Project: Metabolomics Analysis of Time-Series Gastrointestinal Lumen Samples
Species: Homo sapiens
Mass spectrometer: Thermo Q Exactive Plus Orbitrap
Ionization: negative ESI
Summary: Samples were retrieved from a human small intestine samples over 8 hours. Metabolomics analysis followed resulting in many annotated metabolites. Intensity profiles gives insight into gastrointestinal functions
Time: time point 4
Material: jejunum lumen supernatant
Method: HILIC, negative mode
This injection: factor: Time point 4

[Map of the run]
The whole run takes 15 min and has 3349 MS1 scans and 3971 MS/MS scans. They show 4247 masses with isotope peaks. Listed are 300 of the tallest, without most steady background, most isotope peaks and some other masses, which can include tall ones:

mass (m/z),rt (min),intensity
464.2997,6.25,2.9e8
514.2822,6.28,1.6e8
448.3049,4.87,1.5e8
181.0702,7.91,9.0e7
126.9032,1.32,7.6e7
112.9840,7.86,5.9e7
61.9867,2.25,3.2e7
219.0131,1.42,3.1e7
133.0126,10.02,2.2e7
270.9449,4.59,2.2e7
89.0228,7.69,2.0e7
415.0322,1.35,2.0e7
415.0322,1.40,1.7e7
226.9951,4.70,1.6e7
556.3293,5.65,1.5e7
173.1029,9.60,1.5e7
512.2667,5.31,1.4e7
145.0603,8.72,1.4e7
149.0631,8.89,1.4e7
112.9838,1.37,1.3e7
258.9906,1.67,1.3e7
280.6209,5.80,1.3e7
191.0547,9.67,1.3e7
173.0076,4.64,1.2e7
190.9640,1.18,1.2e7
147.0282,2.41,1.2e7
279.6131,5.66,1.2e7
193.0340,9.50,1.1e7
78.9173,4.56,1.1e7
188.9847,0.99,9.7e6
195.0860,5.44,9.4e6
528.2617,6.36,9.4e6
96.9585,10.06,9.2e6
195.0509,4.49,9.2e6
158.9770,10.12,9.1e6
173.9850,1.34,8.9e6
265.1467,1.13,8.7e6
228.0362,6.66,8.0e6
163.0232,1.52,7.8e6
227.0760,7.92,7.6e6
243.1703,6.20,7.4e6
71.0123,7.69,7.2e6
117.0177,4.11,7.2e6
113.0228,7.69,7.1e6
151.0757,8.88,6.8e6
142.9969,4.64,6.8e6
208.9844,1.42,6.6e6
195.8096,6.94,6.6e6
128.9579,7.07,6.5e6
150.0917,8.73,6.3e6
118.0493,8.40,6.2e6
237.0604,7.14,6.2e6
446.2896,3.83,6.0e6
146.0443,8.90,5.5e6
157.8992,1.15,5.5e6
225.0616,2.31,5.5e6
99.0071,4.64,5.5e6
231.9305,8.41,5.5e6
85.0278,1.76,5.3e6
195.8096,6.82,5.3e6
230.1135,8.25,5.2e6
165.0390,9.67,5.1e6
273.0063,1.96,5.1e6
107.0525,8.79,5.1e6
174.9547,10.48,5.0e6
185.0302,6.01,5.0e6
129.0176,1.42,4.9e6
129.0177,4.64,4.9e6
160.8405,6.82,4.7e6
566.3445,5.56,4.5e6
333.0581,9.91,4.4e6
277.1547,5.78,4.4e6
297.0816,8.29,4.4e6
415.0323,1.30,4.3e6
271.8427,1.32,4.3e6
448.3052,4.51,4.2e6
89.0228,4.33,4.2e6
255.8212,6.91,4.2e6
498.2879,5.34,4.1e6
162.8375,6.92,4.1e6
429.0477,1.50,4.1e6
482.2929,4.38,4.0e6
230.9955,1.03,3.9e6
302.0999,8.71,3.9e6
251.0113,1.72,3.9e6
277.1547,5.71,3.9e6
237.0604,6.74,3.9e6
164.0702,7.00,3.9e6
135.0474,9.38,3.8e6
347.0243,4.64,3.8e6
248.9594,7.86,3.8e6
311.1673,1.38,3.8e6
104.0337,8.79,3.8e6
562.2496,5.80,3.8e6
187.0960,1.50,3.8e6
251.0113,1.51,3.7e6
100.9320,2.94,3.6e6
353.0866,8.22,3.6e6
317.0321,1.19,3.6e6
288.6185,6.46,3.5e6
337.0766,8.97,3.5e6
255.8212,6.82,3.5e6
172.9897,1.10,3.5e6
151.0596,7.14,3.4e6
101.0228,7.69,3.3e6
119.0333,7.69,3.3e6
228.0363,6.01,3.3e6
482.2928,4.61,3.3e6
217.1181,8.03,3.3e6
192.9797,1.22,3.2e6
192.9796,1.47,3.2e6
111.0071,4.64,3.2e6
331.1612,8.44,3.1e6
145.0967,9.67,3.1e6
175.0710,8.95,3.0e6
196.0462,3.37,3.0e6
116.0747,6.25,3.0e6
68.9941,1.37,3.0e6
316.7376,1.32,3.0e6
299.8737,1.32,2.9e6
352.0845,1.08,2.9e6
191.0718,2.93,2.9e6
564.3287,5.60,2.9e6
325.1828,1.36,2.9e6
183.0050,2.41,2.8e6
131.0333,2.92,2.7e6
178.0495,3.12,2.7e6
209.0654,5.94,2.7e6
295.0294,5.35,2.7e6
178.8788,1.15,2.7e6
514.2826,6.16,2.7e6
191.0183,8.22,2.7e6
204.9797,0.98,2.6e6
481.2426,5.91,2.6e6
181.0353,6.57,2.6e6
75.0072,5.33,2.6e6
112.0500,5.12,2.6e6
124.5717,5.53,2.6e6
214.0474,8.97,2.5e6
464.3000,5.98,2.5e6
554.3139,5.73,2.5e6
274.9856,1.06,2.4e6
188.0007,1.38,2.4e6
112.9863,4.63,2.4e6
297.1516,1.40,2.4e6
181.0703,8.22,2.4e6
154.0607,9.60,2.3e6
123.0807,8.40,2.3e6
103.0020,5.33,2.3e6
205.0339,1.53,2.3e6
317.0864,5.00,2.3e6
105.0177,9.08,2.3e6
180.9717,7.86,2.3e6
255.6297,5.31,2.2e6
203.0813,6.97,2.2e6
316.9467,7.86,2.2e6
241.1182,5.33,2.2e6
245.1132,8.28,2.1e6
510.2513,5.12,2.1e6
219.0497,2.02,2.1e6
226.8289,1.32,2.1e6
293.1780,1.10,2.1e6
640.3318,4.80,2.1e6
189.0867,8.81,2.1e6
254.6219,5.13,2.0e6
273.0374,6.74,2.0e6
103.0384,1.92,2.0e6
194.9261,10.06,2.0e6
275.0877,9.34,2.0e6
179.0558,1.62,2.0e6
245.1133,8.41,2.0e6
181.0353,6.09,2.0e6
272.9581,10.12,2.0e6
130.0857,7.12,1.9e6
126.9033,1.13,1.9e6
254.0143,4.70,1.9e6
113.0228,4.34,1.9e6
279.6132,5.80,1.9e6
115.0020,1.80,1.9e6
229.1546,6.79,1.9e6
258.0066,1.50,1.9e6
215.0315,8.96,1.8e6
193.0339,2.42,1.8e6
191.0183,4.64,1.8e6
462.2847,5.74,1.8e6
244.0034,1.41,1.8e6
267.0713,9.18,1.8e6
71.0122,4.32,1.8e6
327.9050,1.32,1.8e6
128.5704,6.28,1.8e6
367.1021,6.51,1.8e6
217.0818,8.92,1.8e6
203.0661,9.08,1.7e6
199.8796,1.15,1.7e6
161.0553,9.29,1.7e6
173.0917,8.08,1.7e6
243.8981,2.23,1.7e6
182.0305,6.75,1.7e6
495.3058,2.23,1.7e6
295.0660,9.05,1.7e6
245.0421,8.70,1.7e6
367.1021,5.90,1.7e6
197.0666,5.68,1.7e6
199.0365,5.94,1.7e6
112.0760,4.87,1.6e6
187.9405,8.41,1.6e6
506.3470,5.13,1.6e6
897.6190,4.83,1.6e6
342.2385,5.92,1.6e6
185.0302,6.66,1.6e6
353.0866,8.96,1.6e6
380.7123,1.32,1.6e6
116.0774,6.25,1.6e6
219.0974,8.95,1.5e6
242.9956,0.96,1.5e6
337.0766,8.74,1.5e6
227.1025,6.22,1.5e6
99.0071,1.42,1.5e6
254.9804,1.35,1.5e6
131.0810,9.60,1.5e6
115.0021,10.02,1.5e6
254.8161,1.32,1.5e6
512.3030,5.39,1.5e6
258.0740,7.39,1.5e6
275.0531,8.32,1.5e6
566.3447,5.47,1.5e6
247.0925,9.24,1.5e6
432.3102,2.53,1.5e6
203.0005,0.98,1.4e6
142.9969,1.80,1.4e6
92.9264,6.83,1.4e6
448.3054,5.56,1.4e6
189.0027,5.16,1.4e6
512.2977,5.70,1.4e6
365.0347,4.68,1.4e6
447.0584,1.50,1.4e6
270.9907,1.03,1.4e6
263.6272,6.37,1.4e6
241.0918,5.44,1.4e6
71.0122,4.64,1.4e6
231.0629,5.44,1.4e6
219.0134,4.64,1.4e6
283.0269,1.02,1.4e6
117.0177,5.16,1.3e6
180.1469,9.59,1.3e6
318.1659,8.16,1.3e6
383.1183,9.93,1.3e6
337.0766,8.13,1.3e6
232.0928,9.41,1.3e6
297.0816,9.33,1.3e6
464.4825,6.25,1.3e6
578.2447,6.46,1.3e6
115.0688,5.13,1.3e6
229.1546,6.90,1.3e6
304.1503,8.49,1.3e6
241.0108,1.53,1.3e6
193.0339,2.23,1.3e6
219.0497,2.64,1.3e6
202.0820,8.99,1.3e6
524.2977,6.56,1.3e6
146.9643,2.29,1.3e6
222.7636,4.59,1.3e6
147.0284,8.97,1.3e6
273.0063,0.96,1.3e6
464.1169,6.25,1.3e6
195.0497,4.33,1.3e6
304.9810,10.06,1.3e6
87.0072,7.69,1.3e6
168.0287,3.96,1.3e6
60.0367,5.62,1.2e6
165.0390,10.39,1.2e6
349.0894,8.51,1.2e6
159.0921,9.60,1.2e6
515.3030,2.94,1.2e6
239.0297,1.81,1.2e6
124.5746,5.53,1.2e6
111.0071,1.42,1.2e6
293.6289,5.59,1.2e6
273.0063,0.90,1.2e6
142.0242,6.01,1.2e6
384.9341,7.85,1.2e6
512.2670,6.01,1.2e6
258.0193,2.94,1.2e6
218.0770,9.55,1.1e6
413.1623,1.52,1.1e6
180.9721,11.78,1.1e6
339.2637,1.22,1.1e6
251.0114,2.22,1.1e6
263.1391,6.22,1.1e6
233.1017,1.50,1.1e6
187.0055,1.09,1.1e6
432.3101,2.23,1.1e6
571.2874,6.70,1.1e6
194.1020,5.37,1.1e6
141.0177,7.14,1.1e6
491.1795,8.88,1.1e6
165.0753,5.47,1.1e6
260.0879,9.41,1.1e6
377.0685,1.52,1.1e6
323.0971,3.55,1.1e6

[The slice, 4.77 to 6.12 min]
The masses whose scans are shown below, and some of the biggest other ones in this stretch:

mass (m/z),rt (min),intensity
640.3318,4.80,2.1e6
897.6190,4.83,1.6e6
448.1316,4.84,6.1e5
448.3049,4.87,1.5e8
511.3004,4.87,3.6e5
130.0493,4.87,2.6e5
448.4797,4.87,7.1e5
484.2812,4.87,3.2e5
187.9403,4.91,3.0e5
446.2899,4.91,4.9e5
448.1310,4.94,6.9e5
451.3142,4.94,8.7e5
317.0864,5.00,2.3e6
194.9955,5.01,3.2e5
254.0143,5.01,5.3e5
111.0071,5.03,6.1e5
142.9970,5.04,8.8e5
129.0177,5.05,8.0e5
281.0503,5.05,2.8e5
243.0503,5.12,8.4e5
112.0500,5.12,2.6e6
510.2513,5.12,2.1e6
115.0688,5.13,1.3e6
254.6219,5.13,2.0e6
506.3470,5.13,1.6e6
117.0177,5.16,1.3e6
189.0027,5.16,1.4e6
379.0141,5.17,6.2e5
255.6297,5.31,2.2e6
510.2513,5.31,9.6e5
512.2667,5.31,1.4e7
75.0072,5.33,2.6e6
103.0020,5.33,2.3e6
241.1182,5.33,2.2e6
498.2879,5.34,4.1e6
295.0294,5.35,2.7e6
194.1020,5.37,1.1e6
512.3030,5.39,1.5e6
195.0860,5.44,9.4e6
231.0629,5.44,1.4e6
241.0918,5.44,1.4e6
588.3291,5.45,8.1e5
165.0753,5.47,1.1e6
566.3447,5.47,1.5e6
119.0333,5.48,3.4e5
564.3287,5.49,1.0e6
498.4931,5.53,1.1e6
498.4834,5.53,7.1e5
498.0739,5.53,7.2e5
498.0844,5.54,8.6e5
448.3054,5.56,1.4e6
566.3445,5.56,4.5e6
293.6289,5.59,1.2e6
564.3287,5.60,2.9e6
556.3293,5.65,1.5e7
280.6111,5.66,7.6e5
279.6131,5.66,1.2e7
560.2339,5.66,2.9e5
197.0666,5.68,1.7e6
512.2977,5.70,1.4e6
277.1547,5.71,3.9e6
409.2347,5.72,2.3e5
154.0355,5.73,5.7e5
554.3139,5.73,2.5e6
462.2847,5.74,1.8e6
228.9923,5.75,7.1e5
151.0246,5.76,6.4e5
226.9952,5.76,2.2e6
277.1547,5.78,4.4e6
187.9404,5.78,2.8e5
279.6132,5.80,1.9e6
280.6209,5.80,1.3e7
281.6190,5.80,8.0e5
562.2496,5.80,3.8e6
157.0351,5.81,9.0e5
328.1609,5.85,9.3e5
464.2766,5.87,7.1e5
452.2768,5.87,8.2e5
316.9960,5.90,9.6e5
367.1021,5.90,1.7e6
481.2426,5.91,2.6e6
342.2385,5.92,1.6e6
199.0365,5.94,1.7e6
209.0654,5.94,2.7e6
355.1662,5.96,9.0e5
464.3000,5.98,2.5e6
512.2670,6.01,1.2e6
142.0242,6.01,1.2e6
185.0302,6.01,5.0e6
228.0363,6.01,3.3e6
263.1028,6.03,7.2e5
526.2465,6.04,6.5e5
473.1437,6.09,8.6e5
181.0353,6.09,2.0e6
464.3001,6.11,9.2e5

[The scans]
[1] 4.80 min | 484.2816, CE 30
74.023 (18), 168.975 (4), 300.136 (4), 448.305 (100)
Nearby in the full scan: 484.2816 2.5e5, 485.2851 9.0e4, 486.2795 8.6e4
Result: [M+Cl]- of C26H43NO5; a weak lead is Glycoursodeoxycholic acid, CC(CCC(=O)NCC(=O)O)C1CCC2C3C(O)CC4CC(O)CCC4(C)C3CCC12C or something close to it. Estimated probability 0.55.
Peak assignments: 74.023 C2H4NO2-; 300.136 C15H23ClNO3-; 448.305 C26H42NO5- loss of HCl

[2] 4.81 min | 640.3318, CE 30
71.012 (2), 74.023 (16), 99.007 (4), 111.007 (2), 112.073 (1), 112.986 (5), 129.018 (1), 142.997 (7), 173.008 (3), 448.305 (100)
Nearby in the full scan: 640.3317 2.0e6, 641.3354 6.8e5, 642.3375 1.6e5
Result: Candidate ion formulas, none certain: C32H50NO12-, score 0.59. The first would be C32H51NO12 as [M-H]-. Assuming C32H50NO12-: peaks explained: 448.305 C26H42NO5-, 142.997 C5H3O5-, 112.986 C4HO4-, 74.023 C2H4NO2-.

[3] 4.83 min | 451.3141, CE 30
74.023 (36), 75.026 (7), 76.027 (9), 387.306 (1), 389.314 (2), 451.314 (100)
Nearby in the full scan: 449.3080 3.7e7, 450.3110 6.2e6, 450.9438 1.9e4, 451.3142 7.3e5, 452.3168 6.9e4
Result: Small ions: 74.023 C2H4NO2-. Candidate ion formulas, none certain: C25H43N2O5-, score 0.16.

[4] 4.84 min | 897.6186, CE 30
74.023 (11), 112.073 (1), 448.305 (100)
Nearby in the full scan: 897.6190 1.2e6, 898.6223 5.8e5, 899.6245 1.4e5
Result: Tentative composition C52H85N2O10-. Estimated probability 0.76.
Peak assignments: 74.023 C2H4NO2-

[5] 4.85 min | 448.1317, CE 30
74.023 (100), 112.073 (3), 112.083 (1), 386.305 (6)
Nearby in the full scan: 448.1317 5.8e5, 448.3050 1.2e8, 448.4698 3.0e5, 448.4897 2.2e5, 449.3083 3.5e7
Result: Likely multiply charged ion. Another ion of the same compound would help confirm this. Estimated probability 0.90. The spectrum may be mixed.

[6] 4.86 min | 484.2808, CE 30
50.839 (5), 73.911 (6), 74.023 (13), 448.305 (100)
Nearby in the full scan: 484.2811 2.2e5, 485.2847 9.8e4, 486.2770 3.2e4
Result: C26H43ClNO5-; most likely C26H43NO5 as [M+Cl]-. No structure assigned. A better scan would help confirm this. Estimated probability 0.76.
Candidates for C26H43NO5 [M+Cl]-, with the chance of each: glycodeoxycholic acid, CC(CCC(=O)NCC(=O)O)C1CCC2C3CCC4CC(O)CCC4(C)C3CC(O)C12C, p=29%; Glycoursodeoxycholic acid, CC(CCC(=O)NCC(=O)O)C1CCC2C3C(O)CC4CC(O)CCC4(C)C3CCC12C, p=16%; Glycohyodeoxycholic acid, CC(CCC(=O)NCC(=O)O)C1CCC2C3CC(O)C4CC(O)CCC4(C)C3CCC12C, p=4%; something else, p=51%
Peak assignments: 74.023 C2H4NO2-; 448.305 C26H42NO5- loss of HCl

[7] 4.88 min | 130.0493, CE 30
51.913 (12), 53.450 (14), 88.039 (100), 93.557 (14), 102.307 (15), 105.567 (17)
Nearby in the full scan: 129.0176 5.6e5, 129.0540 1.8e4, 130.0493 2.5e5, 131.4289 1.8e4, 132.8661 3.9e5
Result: C5H8NO3-; most likely C5H9NO3 as [M-H]-. No structure assigned. A better scan would help confirm this. Estimated probability 0.78.
Candidates for C5H9NO3 [M-H]-, with the chance of each: N-acetylalanine, CC(=O)NC(C)C(=O)O, p=19%; N-Acetyl-beta-alanine, CC(=O)NCCC(=O)O, p=5%; 2-[acetyl(methyl)amino]acetic acid, CC(=O)N(C)CC(=O)O, p=4%; something else, p=72%
Peak assignments: 88.039 C3H6NO2- loss of C2H2O

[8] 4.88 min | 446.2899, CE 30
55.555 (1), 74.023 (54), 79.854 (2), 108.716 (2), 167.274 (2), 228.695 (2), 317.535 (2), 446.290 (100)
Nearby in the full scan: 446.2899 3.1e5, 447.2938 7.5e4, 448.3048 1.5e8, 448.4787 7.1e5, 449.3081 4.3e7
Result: C26H40NO5-; most likely C26H41NO5 as [M-H]-. No structure assigned. A better scan would help confirm this. Estimated probability 0.76.
Candidates for C26H41NO5 [M-H]-, with the chance of each: 7-oxo-glycolithocholate, CC(CCC(=O)NCC(=O)O)C1CCC2C3C(=O)CC4CC(O)CCC4(C)C3CCC12C, p=25%; CC(CCC(=O)NCC(=O)O)C1CCC2C3CCC4CC(O)CCC4(C)C3CC(=O)C12C (in silico), p=3%; something else, p=72%
Peak assignments: 74.023 C2H4NO2-; 446.290 precursor

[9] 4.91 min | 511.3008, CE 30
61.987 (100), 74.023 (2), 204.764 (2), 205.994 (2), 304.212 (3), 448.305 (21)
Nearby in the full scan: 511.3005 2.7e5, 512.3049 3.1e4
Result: Comes out with scan 1, and the two masses fit one molecule, C26H43NO5, as [M+Cl]- there and [M+NO3]- here. Without that clue: Candidate ion formulas, none certain: C26H43N2O8-, score 0.29.

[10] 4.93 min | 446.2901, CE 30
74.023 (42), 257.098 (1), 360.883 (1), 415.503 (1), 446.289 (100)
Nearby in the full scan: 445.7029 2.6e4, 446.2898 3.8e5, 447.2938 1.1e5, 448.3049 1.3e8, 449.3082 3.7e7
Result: Tentative composition C26H40NO5-. Estimated probability 0.64.
Peak assignments: 74.023 C2H4NO2-; 446.289 precursor

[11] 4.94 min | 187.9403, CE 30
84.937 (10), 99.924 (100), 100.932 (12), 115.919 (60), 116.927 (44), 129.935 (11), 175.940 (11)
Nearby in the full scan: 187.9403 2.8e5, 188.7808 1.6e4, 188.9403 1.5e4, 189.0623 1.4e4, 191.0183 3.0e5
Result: Likely inorganic or metal-containing ion. Estimated probability 0.80.

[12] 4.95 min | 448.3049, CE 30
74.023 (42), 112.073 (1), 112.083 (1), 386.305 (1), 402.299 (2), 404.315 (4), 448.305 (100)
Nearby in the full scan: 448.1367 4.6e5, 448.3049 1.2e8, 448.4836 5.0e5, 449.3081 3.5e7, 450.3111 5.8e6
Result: Elutes with scan 1, and the two masses fit one molecule, C26H43NO5, as [M+Cl]- there and [M-H]- here. Glycoursodeoxycholic acid, CC(CCC(=O)NCC(=O)O)C1CCC2C3C(O)CC4CC(O)CCC4(C)C3CCC12C or a close isomer (C26H43NO5, [M-H]-). Estimated probability 0.95. Likely class: Steroids and steroid derivatives.
Peak assignments: 74.023 C2H4NO2-; 402.299 C25H40NO3- loss of CH2O2; 404.315 C25H42NO3- loss of CO2; 448.305 precursor

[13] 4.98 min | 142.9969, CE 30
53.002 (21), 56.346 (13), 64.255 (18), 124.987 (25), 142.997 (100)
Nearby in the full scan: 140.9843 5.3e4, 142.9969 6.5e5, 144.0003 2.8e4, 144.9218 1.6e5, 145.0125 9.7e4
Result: Tentative composition C5H3O5-. A better scan would help confirm this. Estimated probability 0.79.
Peak assignments: 53.002 C3HO- loss of C2H2O4; 142.997 precursor

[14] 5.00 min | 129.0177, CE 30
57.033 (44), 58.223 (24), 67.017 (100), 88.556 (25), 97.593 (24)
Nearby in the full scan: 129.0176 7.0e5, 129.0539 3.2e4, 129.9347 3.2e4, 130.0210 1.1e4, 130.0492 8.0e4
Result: Composition C5H5O4-; not identified further. Estimated probability 1.00.
Peak assignments: 57.033 C3H5O- loss of C2O3; 67.017 C4H3O- loss of CH2O3

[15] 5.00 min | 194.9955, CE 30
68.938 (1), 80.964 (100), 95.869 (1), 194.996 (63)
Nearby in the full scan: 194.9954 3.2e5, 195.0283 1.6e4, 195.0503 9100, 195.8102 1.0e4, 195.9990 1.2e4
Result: Tentative composition C5H7O6S-. Estimated probability 0.81.
Peak assignments: 80.964 HO3S-; 194.996 precursor

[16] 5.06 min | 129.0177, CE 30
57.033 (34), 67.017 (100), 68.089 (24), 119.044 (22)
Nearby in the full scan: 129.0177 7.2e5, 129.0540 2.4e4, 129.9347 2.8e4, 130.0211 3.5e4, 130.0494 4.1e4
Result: Tentative composition C5H5O4-. Estimated probability 0.51.
Peak assignments: 57.033 C3H5O- loss of C2O3; 67.017 C4H3O- loss of CH2O3

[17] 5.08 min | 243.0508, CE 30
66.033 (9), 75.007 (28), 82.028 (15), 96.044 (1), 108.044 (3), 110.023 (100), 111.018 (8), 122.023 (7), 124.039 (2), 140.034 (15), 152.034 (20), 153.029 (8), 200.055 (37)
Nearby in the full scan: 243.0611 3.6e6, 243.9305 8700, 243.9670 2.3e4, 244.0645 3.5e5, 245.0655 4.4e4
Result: Small ions: 140.034 C6H6NO3-, 75.007 C2H3O3-. The spectrum may be mixed.

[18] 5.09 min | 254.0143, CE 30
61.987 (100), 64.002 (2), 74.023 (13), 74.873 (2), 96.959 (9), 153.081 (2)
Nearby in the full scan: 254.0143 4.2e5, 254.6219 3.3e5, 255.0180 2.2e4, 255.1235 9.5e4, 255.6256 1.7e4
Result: Likely inorganic or metal-containing ion. Estimated probability 0.65.

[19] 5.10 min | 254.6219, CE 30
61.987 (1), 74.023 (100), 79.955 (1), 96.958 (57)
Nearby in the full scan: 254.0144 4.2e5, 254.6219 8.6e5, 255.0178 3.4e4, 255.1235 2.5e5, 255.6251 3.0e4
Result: Likely multiply charged ion. Another ion of the same compound would help confirm this. Estimated probability 0.90.

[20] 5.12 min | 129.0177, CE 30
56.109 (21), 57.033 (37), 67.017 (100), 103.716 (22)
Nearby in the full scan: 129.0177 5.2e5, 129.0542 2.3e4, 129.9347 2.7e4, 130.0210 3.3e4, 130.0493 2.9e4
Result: Composition C5H5O4-; not identified further. Estimated probability 1.00.
Peak assignments: 57.033 C3H5O- loss of C2O3; 67.017 C4H3O- loss of CH2O3

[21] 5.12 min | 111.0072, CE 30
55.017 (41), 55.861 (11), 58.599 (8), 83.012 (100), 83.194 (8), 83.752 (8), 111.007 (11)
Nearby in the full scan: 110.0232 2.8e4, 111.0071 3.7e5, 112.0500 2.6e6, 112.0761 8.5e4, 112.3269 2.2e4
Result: C5H3O3-; most likely C5H4O3 as [M-H]-. No structure assigned. Estimated probability 0.87.
Candidates for C5H4O3 [M-H]-, with the chance of each: 3-hydroxy-2H-pyran-2-one, O=c1occcc1O, p=21%; 3-Hydroxy-4H-pyran-4-one, O=c1ccocc1O, p=7%; 4-hydroxyfuran-3-carbaldehyde, O=Cc1cocc1O, p=6%; 5-hydroxyfuran-2-carbaldehyde, O=Cc1ccc(O)o1, p=4%; 5-oxo-2H-furan-3-carbaldehyde, O=CC1=CC(=O)OC1, p=3%; something else, p=59%
Peak assignments: 55.017 C3H3O- loss of C2O2; 83.012 C4H3O2- loss of CO; 111.007 precursor

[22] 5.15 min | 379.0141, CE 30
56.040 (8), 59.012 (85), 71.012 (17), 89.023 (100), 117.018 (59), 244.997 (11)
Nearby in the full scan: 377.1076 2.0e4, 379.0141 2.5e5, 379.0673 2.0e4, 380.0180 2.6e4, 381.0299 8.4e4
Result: Small ions: 89.023 C3H5O3-, 71.012 C3H3O2-, 59.012 C2H3O2-. Candidate ion formulas, none certain: C16H13O7P2-, score 0.15.

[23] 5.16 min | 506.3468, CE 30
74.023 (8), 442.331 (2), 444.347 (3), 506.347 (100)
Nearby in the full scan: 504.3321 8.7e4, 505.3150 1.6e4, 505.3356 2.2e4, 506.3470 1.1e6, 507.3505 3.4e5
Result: C29H48NO6-; most likely C29H49NO6 as [M-H]-. No structure assigned. Estimated probability 0.75.
Peak assignments: 74.023 C2H4NO2-; 442.331 C28H44NO3- loss of CH2O2 + H2O; 444.347 C28H46NO3- loss of CH2O3; 506.347 precursor

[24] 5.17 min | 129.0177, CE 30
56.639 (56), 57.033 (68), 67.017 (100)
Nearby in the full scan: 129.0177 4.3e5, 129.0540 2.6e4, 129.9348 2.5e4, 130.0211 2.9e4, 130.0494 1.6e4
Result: Composition C5H5O4-; not identified further. Estimated probability 1.00.
Peak assignments: 57.033 C3H5O- loss of C2O3; 67.017 C4H3O- loss of CH2O3

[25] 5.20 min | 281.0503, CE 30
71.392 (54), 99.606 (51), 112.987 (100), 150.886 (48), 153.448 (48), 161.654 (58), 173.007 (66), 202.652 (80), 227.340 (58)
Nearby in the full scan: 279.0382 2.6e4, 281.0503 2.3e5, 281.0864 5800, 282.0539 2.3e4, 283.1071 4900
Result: Tentative composition C9H13O10-. Another ion of the same compound would help confirm this. Much of the strong signal is not assigned to this ion.

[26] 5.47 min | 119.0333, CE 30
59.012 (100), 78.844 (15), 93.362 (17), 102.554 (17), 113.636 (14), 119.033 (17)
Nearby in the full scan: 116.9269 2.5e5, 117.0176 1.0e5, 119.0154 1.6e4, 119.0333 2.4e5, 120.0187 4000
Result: Tentative composition C4H7O4-. Possibly formed in the source. Estimated probability 0.68.
Peak assignments: 59.012 C2H3O2- loss of C2H4O2; 119.033 precursor

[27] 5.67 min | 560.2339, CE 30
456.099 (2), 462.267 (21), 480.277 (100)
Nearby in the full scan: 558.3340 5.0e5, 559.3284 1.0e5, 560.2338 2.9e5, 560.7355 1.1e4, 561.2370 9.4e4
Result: Tentative composition C26H44NO6P2S-. Estimated probability 0.51.
Peak assignments: 480.277 C26H44NO3P2- loss of SO3

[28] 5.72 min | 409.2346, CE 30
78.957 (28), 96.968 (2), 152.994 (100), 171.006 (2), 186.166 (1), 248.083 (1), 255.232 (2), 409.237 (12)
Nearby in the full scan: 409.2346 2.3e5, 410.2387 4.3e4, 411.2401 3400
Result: Probably LPA 16:0, C19H39O7P, as [M-H]-. Estimated probability 0.84.
Peak assignments: 78.957 O3P-; 152.994 C3H6O5P-; 409.237 precursor

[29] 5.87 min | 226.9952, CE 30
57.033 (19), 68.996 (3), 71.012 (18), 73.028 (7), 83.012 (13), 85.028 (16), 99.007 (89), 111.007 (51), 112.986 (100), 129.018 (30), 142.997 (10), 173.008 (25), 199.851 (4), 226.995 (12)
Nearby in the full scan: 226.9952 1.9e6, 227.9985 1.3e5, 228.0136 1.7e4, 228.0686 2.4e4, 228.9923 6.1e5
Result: C6H8ClO7-; most likely C6H9ClO7 as [M-H]-. No structure assigned. Estimated probability 0.81.
Candidates, with the chance of each: O=C1OC(C(O)CO)C2(O)OC12O as [M+Cl]-, p=8%; 5-[(1S)-1,2-dihydroxyethyl]-4-hydroperoxyoxolane-2,3-dione, O=C1OC(C(O)CO)C(OO)C1=O as [M+Cl]-, p=7%; 5-[(1S)-1,2-dihydroxyethyl]-3,3-dihydroxyoxolane-2,4-dione, O=C1OC(C(O)CO)C(=O)C1(O)O as [M+Cl]-, p=6%; O=C(O)C(O)C(O)C(Cl)C(O)C(=O)O as [M-H]- (in silico), p=4%; something else, p=75%
Peak assignments: 57.033 C3H5O-; 71.012 C3H3O2-; 73.028 C3H5O2-; 83.012 C4H3O2-; 85.028 C4H5O2-; 99.007 C4H3O3-; 111.007 C5H3O3-; 112.986 C4HO4-; 129.018 C5H5O4- loss of CH3ClO3; 142.997 C5H3O5-; 173.008 C6H5O6-; 226.995 precursor

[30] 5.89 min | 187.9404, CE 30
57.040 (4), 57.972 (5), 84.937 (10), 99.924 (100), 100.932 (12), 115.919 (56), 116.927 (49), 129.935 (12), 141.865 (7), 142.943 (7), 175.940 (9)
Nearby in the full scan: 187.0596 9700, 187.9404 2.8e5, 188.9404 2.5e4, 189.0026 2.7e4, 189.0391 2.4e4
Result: Likely inorganic or metal-containing ion. Estimated probability 0.80.

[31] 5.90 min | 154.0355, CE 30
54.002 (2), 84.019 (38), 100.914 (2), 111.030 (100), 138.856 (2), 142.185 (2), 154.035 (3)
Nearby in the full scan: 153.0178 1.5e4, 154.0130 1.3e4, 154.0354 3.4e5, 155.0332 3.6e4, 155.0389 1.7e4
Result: Tentative composition C4H4N5O2-. Estimated probability 0.62.
Candidates for C4H5N5O2 [M-H]-, with the chance of each: 2,4-diamino-5-nitroso-1H-pyrimidin-6-one, Nc1nc(N)c(N=O)c(=O)[nH]1, p=41%; something else, p=59%

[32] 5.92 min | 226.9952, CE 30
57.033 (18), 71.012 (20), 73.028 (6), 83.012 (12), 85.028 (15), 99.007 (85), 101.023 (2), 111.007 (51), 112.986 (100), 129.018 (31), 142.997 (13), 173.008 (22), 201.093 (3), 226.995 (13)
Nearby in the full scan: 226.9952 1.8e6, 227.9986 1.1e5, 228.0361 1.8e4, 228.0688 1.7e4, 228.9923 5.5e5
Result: C6H8ClO7-; most likely C6H9ClO7 as [M-H]-. No structure assigned. Estimated probability 0.81.
Candidates, with the chance of each: O=C1OC(C(O)CO)C2(O)OC12O as [M+Cl]-, p=8%; 5-[(1S)-1,2-dihydroxyethyl]-4-hydroperoxyoxolane-2,3-dione, O=C1OC(C(O)CO)C(OO)C1=O as [M+Cl]-, p=7%; 5-[(1S)-1,2-dihydroxyethyl]-3,3-dihydroxyoxolane-2,4-dione, O=C1OC(C(O)CO)C(=O)C1(O)O as [M+Cl]-, p=6%; O=C(O)C(O)C(O)C(Cl)C(O)C(=O)O as [M-H]- (in silico), p=4%; something else, p=75%
Peak assignments: 57.033 C3H5O-; 71.012 C3H3O2-; 73.028 C3H5O2-; 83.012 C4H3O2-; 85.028 C4H5O2-; 99.007 C4H3O3-; 111.007 C5H3O3-; 112.986 C4HO4-; 129.018 C5H5O4- loss of CH3ClO3; 142.997 C5H3O5-; 173.008 C6H5O6-; 226.995 precursor

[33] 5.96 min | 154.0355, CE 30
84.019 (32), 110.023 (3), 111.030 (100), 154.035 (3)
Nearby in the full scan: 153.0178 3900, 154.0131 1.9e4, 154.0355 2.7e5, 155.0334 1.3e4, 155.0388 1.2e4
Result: C4H4N5O2-; most likely C4H5N5O2 as [M-H]-. No structure assigned. Estimated probability 0.89.

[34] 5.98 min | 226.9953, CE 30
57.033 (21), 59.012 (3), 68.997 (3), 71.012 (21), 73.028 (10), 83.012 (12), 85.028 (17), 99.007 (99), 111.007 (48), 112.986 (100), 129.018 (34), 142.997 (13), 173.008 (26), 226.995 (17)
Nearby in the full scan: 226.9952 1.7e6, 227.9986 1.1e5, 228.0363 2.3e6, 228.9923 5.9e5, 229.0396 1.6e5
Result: C6H8ClO7-; most likely C6H9ClO7 as [M-H]-. No structure assigned. Estimated probability 0.81.
Candidates, with the chance of each: O=C1OC(C(O)CO)C2(O)OC12O as [M+Cl]-, p=8%; 5-[(1S)-1,2-dihydroxyethyl]-4-hydroperoxyoxolane-2,3-dione, O=C1OC(C(O)CO)C(OO)C1=O as [M+Cl]-, p=7%; 5-[(1S)-1,2-dihydroxyethyl]-3,3-dihydroxyoxolane-2,4-dione, O=C1OC(C(O)CO)C(=O)C1(O)O as [M+Cl]-, p=6%; O=C(O)C(O)C(O)C(Cl)C(O)C(=O)O as [M-H]- (in silico), p=4%; something else, p=75%
Peak assignments: 57.033 C3H5O-; 71.012 C3H3O2-; 73.028 C3H5O2-; 83.012 C4H3O2-; 85.028 C4H5O2-; 99.007 C4H3O3-; 111.007 C5H3O3-; 112.986 C4HO4-; 129.018 C5H5O4- loss of CH3ClO3; 142.997 C5H3O5-; 173.008 C6H5O6-; 226.995 precursor

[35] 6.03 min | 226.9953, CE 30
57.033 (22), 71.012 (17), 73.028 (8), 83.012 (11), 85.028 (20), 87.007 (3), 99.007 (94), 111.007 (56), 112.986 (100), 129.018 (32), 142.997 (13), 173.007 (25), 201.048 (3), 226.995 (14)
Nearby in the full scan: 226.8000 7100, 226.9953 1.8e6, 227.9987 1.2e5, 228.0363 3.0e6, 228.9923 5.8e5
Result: C6H8ClO7-; most likely C6H9ClO7 as [M-H]-. No structure assigned. Estimated probability 0.81.
Candidates, with the chance of each: O=C1OC(C(O)CO)C2(O)OC12O as [M+Cl]-, p=8%; 5-[(1S)-1,2-dihydroxyethyl]-4-hydroperoxyoxolane-2,3-dione, O=C1OC(C(O)CO)C(OO)C1=O as [M+Cl]-, p=7%; 5-[(1S)-1,2-dihydroxyethyl]-3,3-dihydroxyoxolane-2,4-dione, O=C1OC(C(O)CO)C(=O)C1(O)O as [M+Cl]-, p=6%; O=C(O)C(O)C(O)C(Cl)C(O)C(=O)O as [M-H]- (in silico), p=4%; something else, p=75%
Peak assignments: 57.033 C3H5O-; 71.012 C3H3O2-; 73.028 C3H5O2-; 83.012 C4H3O2-; 85.028 C4H5O2-; 99.007 C4H3O3-; 111.007 C5H3O3-; 112.986 C4HO4-; 129.018 C5H5O4- loss of CH3ClO3; 142.997 C5H3O5-; 173.007 C6H5O6-; 226.995 precursor

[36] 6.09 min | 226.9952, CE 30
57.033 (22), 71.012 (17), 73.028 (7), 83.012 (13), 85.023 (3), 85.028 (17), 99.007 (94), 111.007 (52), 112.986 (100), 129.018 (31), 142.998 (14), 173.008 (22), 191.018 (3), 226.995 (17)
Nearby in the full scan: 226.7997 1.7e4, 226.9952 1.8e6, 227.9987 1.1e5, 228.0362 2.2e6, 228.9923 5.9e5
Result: C6H8ClO7-; most likely C6H9ClO7 as [M-H]-. No structure assigned. Estimated probability 0.81.
Candidates, with the chance of each: O=C1OC(C(O)CO)C2(O)OC12O as [M+Cl]-, p=8%; 5-[(1S)-1,2-dihydroxyethyl]-4-hydroperoxyoxolane-2,3-dione, O=C1OC(C(O)CO)C(OO)C1=O as [M+Cl]-, p=7%; 5-[(1S)-1,2-dihydroxyethyl]-3,3-dihydroxyoxolane-2,4-dione, O=C1OC(C(O)CO)C(=O)C1(O)O as [M+Cl]-, p=6%; O=C(O)C(O)C(O)C(Cl)C(O)C(=O)O as [M-H]- (in silico), p=4%; something else, p=75%
Peak assignments: 57.033 C3H5O-; 71.012 C3H3O2-; 73.028 C3H5O2-; 83.012 C4H3O2-; 85.028 C4H5O2-; 99.007 C4H3O3-; 111.007 C5H3O3-; 112.986 C4HO4-; 129.018 C5H5O4- loss of CH3ClO3; 142.998 C5H3O5-; 173.008 C6H5O6-; 226.995 precursor

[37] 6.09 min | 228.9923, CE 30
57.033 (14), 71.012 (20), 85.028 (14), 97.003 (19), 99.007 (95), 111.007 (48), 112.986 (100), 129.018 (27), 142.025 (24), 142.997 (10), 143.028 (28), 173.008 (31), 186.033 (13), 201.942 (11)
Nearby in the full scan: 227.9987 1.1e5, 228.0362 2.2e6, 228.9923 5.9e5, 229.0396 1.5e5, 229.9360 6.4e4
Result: C6H8ClO7-; most likely C6H9ClO7 as [M-H]-. No structure assigned. The selected precursor is its M+2 isotope peak. Estimated probability 0.72.

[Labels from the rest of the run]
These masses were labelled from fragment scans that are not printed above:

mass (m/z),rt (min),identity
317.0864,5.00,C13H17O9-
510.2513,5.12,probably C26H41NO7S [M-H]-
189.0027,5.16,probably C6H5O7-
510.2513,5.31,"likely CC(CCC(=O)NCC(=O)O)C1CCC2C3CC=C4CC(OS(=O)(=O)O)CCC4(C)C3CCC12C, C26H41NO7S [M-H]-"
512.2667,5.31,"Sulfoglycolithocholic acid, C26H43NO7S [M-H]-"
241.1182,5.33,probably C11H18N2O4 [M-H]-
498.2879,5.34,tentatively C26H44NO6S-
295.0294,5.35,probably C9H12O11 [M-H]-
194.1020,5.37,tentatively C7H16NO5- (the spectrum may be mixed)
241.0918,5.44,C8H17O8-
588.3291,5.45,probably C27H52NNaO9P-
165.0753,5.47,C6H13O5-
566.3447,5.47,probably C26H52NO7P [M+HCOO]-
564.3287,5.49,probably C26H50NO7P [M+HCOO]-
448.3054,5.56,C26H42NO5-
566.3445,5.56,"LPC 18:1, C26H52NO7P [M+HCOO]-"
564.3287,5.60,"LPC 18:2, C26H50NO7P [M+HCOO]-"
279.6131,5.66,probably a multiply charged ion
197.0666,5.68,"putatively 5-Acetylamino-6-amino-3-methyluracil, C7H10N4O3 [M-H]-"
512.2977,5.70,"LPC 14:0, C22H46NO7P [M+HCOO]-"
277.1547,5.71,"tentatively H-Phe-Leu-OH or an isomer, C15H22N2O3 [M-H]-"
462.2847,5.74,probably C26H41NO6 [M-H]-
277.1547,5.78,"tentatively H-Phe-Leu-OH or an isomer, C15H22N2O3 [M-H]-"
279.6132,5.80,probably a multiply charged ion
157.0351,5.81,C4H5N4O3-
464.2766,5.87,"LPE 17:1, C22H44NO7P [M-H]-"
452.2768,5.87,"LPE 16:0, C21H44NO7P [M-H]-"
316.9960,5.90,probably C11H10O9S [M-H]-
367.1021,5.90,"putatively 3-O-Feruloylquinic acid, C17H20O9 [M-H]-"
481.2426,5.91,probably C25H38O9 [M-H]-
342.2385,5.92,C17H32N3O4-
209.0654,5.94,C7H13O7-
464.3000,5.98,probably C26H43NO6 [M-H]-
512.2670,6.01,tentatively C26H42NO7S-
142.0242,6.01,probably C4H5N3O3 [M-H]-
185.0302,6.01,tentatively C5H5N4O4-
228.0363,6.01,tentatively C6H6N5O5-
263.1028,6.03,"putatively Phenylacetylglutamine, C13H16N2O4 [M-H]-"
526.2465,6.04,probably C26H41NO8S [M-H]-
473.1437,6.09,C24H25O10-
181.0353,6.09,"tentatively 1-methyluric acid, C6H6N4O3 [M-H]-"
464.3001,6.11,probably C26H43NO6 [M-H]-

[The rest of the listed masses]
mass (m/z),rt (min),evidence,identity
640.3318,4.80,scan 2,unknown
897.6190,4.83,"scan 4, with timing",probably [2M-H]- of the molecule that gives 448.3049 (Glycoursodeoxycholic acid or an isomer)
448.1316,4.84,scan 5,probably a multiply charged ion
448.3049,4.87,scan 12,"Glycoursodeoxycholic acid or an isomer, C26H43NO5 [M-H]-"
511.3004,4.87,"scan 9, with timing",probably [M+NO3]- of the molecule that gives 448.3049 (Glycoursodeoxycholic acid or an isomer)
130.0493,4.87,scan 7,probably C5H9NO3 [M-H]-
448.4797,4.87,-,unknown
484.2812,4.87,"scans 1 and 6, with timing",probably [M+Cl]- of the molecule that gives 448.3049 (Glycoursodeoxycholic acid or an isomer)
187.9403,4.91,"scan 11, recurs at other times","probably an inorganic or metal-containing ion (perhaps background, or a peak's tail)"
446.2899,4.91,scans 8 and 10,probably C26H41NO5 [M-H]-
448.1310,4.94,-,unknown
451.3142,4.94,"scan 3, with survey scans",probably an isotope peak of 448.3049
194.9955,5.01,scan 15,tentatively C5H7O6S-
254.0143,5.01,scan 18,probably an inorganic or metal-containing ion
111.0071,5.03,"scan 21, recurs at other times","probably C5H4O3 [M-H]- (perhaps background, or a peak's tail)"
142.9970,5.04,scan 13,tentatively C5H3O5-
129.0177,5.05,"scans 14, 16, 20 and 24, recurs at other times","C5H5O4- (perhaps background, or a peak's tail)"
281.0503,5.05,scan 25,tentatively C9H13O10- (the spectrum may be mixed)
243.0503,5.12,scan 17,unknown
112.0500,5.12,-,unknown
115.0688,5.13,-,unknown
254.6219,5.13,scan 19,probably a multiply charged ion
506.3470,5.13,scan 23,probably C29H49NO6 [M-H]-
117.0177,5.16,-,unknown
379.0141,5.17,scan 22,unknown
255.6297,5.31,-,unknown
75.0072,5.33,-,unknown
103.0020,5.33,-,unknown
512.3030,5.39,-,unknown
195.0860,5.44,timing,probably [M-H]- of the molecule that gives 241.0918 (C7H16O6)
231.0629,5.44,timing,probably [M+Cl]- of the molecule that gives 241.0918 (C7H16O6)
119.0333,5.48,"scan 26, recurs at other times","tentatively C4H7O4- (perhaps background, or a peak's tail)"
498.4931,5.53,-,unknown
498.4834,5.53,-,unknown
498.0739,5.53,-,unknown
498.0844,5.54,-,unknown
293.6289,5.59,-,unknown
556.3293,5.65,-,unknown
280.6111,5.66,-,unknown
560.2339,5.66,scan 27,tentatively C26H44NO6P2S-
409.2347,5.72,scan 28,"likely LPA 16:0, C19H39O7P [M-H]-"
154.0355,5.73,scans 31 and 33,probably C4H5N5O2 [M-H]-
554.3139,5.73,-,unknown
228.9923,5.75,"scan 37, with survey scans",probably an isotope peak of 226.9952
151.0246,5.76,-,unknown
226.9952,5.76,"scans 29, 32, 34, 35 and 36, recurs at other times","probably C6H9ClO7 [M-H]- (perhaps background, or a peak's tail)"
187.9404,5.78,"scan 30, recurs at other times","probably an inorganic or metal-containing ion (perhaps background, or a peak's tail)"
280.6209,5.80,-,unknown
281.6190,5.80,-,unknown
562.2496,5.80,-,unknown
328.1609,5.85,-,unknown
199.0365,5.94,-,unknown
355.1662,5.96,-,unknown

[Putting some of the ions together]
- At 4.87 min, 4 masses probably come from one molecule, Glycoursodeoxycholic acid or an isomer (C26H43NO5): 448.3049 [M-H]-, 484.2812 [M+Cl]-, 511.3004 [M+NO3]- and 897.6190 [2M-H]-.
- At 5.44 min, 3 masses probably come from one molecule, C7H16O6: 241.0918 [M+HCOO]-, 195.0860 [M-H]- and 231.0629 [M+Cl]-.